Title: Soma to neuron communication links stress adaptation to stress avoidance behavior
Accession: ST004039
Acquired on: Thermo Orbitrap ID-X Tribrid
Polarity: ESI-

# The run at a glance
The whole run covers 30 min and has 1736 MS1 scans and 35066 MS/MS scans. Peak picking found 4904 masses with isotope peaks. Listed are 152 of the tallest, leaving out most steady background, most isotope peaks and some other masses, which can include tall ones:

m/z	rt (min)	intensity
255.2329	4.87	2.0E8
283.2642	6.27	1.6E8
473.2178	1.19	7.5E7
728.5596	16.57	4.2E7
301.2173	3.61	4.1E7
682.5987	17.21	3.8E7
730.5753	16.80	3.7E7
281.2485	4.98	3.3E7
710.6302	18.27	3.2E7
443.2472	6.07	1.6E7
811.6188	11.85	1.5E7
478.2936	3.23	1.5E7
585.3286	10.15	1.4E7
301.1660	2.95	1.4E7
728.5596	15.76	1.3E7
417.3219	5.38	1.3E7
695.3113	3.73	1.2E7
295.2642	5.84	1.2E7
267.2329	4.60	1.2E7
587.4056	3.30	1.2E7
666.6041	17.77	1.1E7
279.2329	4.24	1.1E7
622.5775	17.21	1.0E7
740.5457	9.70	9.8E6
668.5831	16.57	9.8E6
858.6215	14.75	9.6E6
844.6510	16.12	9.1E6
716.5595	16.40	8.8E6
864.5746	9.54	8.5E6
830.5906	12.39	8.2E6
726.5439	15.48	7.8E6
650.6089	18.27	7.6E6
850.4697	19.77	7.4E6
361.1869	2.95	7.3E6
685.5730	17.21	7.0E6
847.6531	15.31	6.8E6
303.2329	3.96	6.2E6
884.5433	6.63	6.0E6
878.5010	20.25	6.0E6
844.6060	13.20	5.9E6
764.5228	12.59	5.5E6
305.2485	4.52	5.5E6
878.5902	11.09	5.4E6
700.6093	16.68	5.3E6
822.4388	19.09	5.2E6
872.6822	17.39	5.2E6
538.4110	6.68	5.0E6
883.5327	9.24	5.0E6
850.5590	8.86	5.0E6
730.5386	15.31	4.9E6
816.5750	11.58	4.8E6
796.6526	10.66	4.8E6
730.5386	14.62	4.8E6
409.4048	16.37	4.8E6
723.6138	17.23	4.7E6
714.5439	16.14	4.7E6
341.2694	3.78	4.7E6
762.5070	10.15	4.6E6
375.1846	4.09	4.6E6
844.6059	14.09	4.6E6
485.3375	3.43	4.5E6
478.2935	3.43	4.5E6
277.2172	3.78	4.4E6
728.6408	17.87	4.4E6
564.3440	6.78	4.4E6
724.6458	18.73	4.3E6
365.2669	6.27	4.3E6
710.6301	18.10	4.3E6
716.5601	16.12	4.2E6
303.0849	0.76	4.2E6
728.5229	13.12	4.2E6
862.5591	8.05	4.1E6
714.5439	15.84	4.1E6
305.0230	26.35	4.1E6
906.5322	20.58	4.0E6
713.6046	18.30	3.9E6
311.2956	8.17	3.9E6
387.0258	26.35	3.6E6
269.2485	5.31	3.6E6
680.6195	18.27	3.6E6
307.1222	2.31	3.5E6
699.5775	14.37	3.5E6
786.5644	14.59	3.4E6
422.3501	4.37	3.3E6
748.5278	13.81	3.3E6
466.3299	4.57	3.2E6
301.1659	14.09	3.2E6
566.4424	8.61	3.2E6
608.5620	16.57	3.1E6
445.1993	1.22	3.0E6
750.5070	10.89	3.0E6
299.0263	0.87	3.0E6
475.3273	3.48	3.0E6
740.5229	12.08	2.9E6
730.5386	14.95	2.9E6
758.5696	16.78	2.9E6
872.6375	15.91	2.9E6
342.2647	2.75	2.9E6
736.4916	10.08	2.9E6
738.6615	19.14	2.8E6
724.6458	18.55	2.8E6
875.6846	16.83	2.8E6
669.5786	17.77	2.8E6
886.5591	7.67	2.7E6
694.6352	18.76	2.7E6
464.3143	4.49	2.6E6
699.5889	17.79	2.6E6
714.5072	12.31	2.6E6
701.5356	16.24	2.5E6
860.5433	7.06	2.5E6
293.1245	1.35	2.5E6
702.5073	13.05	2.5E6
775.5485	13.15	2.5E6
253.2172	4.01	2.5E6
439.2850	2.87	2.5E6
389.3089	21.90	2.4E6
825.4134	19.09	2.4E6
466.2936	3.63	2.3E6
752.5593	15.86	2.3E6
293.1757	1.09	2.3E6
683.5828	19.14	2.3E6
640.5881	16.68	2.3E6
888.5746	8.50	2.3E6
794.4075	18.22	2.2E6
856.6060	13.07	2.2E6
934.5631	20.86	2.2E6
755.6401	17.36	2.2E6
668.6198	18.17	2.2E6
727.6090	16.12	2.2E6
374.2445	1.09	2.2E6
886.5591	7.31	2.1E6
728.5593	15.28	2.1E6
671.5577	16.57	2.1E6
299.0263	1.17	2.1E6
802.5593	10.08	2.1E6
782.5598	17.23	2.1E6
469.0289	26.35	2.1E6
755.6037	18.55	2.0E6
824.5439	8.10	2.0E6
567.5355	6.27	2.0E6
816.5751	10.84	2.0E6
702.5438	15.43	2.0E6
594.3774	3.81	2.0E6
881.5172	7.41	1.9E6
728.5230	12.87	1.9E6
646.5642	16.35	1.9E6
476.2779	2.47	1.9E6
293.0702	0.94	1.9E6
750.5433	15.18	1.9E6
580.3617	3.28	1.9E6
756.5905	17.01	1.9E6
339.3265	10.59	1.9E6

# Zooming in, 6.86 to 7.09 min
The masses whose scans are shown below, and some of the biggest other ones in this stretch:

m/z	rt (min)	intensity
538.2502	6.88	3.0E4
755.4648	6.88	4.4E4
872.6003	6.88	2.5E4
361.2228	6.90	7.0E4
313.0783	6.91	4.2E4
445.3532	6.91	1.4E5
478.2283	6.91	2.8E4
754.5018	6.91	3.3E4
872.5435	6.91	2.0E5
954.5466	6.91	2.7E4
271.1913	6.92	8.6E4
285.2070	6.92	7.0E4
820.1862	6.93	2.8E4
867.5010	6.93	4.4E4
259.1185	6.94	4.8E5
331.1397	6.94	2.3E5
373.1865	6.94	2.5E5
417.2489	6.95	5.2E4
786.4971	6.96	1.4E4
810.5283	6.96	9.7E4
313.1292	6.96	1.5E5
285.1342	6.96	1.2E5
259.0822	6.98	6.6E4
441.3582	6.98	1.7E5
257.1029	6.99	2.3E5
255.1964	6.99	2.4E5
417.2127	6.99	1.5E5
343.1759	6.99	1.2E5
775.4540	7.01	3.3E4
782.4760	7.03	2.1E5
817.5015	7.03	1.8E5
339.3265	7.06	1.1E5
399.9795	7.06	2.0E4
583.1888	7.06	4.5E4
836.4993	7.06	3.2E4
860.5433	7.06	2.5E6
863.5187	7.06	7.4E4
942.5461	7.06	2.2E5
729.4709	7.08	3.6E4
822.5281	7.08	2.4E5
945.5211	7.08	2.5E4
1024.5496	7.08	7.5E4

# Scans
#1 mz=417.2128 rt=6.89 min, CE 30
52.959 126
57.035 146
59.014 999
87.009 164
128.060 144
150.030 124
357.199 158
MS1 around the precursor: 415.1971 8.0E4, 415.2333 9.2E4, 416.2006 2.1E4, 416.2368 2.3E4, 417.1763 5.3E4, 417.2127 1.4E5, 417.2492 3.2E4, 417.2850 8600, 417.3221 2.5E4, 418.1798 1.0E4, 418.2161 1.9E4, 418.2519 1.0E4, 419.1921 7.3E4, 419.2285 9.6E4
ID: Peaks explained: 87.009 C3H3O3-, 59.014 C2H3O2-, 57.035 C3H5O-. Ion formula C20H33O9-; adduct and structure open.

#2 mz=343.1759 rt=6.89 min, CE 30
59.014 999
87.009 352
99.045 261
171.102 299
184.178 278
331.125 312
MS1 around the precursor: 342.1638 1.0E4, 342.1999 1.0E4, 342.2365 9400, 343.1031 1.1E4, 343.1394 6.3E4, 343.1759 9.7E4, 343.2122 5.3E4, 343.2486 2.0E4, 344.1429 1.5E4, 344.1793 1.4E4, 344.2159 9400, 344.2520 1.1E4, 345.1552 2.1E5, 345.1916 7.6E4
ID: Assigned product ions: 171.102 C9H15O3-, 99.045 C5H7O2-, 87.009 C3H3O3-, 59.014 C2H3O2-. Ion formula C17H27O7-; adduct and structure open.

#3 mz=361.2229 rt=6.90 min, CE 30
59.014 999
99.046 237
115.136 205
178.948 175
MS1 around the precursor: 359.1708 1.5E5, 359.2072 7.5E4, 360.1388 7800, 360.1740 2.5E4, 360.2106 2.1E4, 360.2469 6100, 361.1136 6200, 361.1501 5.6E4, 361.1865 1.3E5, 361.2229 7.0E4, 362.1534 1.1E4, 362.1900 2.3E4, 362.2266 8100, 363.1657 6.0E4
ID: Peaks explained: 99.046 C5H7O2-, 59.014 C2H3O2-. Ion formula C18H33O7-; adduct and structure open.

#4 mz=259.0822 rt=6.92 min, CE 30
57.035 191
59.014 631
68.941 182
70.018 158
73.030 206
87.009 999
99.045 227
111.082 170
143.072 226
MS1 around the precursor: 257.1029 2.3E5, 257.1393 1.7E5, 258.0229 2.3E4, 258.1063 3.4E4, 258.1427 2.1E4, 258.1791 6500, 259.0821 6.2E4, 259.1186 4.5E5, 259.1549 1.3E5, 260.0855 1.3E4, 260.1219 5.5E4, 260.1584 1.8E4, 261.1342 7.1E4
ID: Peaks explained: 99.045 C5H7O2-, 87.009 C3H3O3-, 59.014 C2H3O2-. Ion formula C11H15O7-; adduct and structure open.

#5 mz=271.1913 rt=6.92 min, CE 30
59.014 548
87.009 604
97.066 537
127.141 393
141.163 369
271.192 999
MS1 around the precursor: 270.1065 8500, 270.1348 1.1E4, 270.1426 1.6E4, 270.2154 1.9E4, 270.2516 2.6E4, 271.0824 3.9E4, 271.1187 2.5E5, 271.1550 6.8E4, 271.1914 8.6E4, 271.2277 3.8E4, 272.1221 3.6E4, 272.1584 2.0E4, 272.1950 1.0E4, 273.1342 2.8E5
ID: Fragments: 97.066 C6H9O-, 87.009 C3H3O3-, 59.014 C2H3O2-. Ion formula C15H27O4-; adduct and structure open.

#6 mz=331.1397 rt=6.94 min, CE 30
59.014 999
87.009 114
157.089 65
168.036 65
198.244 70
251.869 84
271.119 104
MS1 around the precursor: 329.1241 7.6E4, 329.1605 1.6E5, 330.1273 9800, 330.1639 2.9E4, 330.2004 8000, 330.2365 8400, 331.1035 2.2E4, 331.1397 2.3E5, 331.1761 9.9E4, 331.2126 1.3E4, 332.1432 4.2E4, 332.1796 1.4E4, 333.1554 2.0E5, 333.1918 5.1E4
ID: Ion formula C15H23O8-; adduct and structure open.

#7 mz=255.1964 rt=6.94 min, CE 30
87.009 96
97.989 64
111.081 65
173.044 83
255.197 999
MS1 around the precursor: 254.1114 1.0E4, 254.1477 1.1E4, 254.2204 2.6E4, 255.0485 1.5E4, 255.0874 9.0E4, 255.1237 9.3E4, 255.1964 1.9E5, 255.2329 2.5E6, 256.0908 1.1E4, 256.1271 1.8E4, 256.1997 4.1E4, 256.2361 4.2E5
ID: Assigned product ions: 111.081 C7H11O-, 87.009 C3H3O3-. Ion formula C15H27O3-; adduct and structure open.

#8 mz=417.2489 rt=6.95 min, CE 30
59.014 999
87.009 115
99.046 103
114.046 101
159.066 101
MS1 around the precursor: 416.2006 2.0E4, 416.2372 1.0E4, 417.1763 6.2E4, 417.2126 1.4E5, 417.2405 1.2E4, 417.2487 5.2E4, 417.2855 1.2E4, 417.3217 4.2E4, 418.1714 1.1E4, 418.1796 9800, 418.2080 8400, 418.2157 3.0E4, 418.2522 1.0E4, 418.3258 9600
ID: Ion formula C21H37O8-; adduct and structure open.

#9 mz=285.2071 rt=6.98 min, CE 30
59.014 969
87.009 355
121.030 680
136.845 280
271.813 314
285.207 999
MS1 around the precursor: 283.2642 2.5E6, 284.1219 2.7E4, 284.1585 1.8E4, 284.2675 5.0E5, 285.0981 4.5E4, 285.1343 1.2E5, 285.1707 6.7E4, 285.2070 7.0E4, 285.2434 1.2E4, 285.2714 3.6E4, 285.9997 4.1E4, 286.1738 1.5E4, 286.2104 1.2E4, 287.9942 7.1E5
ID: Ion formula C16H29O4-; adduct and structure open.

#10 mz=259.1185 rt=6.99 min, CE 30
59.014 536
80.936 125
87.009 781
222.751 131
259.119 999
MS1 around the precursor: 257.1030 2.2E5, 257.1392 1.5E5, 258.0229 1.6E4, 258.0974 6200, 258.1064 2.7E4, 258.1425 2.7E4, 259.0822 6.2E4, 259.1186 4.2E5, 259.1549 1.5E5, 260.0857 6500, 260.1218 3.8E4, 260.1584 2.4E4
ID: Fragments: 87.009 C3H3O3-, 59.014 C2H3O2-. Ion formula C12H19O6-; adduct and structure open.
Candidates for C12H20O6 [M-H]-, with the chance of each: 8-[(2S,4S)-2,4-dihydroxy-3-oxooxolan-2-yl]octanoic acid, O=C(O)CCCCCCCC1(O)OCC(O)C1=O (0.18); 2-heptyl-1,3-dioxolane-4,5-dicarboxylic acid, CCCCCCCC1OC(C(=O)O)C(C(=O)O)O1 (0.06); not listed (0.76)

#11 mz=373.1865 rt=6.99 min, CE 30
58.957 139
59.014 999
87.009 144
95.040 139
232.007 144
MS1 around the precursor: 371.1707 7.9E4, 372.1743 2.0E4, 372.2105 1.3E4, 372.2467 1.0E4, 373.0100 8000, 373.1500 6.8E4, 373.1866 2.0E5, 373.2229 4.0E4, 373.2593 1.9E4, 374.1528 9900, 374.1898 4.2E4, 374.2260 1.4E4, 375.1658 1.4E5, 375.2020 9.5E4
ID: Ion formula C18H29O8-; adduct and structure open.

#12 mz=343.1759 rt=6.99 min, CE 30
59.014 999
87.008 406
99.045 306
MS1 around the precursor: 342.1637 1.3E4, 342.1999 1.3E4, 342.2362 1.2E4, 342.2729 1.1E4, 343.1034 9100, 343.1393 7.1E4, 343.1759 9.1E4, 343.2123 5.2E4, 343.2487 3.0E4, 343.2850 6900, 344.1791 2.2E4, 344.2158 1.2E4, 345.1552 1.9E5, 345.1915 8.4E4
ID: Fragment formulas: 99.045 C5H7O2-, 87.008 C3H3O3-, 59.014 C2H3O2-. Ion formula C17H27O7-; adduct and structure open.

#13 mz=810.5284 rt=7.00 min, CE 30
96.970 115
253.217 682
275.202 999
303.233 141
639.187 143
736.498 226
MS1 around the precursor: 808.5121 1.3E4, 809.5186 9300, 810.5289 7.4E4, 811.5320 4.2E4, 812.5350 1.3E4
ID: C44H77NO10P-; most likely C42H74NO8P as [M+CH3COO]-. No structure assigned. Likely class: Glycerophospholipids.

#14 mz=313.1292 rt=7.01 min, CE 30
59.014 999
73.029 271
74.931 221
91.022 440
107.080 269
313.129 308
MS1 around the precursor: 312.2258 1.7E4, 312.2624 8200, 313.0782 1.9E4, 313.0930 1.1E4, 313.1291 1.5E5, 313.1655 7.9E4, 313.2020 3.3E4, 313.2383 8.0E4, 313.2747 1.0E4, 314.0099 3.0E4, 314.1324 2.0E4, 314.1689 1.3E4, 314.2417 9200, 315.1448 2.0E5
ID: Ion formula C15H21O7-; adduct and structure open. This ion alone may not settle the call.

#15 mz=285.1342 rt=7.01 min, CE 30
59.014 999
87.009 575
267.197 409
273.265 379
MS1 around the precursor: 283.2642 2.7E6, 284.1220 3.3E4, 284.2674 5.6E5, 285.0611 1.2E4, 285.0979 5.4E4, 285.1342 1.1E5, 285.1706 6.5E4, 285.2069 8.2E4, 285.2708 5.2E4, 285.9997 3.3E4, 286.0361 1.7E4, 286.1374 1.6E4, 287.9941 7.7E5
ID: Ion formula C14H21O6-; adduct and structure open.

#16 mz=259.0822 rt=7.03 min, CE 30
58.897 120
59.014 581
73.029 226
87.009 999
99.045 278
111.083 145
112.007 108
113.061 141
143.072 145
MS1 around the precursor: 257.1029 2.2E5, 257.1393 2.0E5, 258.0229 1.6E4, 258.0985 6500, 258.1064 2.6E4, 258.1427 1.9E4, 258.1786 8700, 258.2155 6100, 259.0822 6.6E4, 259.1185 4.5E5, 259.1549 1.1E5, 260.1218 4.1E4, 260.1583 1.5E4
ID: Ion formula C11H15O7-; adduct and structure open.

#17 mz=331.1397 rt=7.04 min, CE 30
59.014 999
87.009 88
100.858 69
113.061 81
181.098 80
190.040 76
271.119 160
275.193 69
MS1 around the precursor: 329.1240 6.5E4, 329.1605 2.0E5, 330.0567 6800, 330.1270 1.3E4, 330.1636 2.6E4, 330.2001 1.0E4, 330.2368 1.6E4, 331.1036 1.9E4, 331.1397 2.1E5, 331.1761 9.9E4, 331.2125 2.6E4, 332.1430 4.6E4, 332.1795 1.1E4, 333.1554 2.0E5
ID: Peaks explained: 271.119 C13H19O6-, 87.009 C3H3O3-, 59.014 C2H3O2-. Ion formula C15H23O8-; adduct and structure open.

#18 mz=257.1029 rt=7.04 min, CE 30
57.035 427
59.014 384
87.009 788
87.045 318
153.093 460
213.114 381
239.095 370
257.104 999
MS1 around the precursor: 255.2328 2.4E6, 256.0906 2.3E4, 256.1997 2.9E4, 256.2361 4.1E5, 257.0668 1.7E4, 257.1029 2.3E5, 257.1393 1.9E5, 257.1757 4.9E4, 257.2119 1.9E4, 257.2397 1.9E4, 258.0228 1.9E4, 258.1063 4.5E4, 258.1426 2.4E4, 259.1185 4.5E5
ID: Ion formula C12H17O6-; adduct and structure open.

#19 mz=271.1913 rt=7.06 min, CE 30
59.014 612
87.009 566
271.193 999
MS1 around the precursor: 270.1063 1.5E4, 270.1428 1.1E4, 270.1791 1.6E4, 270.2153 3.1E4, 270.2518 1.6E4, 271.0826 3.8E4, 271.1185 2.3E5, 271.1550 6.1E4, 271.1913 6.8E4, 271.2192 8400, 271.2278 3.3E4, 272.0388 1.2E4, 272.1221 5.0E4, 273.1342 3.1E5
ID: Ion formula C15H27O4-; adduct and structure open.

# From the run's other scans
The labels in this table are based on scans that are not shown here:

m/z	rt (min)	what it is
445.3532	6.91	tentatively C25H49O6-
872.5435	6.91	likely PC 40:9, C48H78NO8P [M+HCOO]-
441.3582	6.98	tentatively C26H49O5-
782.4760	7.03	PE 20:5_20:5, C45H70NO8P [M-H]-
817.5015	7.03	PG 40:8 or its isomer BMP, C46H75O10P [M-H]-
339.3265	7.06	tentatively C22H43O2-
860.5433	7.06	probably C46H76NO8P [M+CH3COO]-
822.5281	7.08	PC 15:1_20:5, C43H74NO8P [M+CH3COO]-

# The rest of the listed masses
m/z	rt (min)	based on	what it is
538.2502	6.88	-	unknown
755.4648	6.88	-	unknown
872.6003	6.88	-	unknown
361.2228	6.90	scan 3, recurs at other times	C18H33O7- (perhaps background, or a peak's tail)
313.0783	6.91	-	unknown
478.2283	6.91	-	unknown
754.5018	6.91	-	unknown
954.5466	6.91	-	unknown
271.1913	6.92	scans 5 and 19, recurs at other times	C15H27O4- (perhaps background, or a peak's tail)
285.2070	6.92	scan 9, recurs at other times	C16H29O4- (perhaps background, or a peak's tail)
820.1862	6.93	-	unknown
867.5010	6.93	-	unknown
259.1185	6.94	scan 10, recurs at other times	C12H19O6- (perhaps background, or a peak's tail)
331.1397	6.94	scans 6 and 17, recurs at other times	C15H23O8- (perhaps background, or a peak's tail)
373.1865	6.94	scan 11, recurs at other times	C18H29O8- (perhaps background, or a peak's tail)
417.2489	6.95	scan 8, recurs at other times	C21H37O8- (perhaps background, or a peak's tail)
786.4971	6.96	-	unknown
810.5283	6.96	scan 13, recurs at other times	probably C42H74NO8P [M+CH3COO]- (perhaps background, or a peak's tail)
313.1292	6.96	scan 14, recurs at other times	probably C15H21O7- (perhaps background, or a peak's tail)
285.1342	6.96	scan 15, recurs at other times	C14H21O6- (perhaps background, or a peak's tail)
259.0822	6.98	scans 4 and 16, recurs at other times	C11H15O7- (perhaps background, or a peak's tail)
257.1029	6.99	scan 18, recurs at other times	C12H17O6- (perhaps background, or a peak's tail)
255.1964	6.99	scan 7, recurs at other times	C15H27O3- (perhaps background, or a peak's tail)
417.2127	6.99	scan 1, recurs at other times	C20H33O9- (perhaps background, or a peak's tail)
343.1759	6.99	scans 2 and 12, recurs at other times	C17H27O7- (perhaps background, or a peak's tail)
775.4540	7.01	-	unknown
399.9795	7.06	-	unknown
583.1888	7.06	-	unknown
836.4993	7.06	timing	probably [M+Cl]- of the molecule that gives 860.5433 (C46H76NO8P)
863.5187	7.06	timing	probably [M+NO3]- of the molecule that gives 860.5433 (C46H76NO8P)
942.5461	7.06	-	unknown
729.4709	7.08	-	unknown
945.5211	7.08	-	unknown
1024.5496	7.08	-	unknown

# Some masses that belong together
- At 7.06 min, 3 masses probably come from one molecule, C46H76NO8P: 860.5433 [M+CH3COO]-, 836.4993 [M+Cl]- and 863.5187 [M+NO3]-.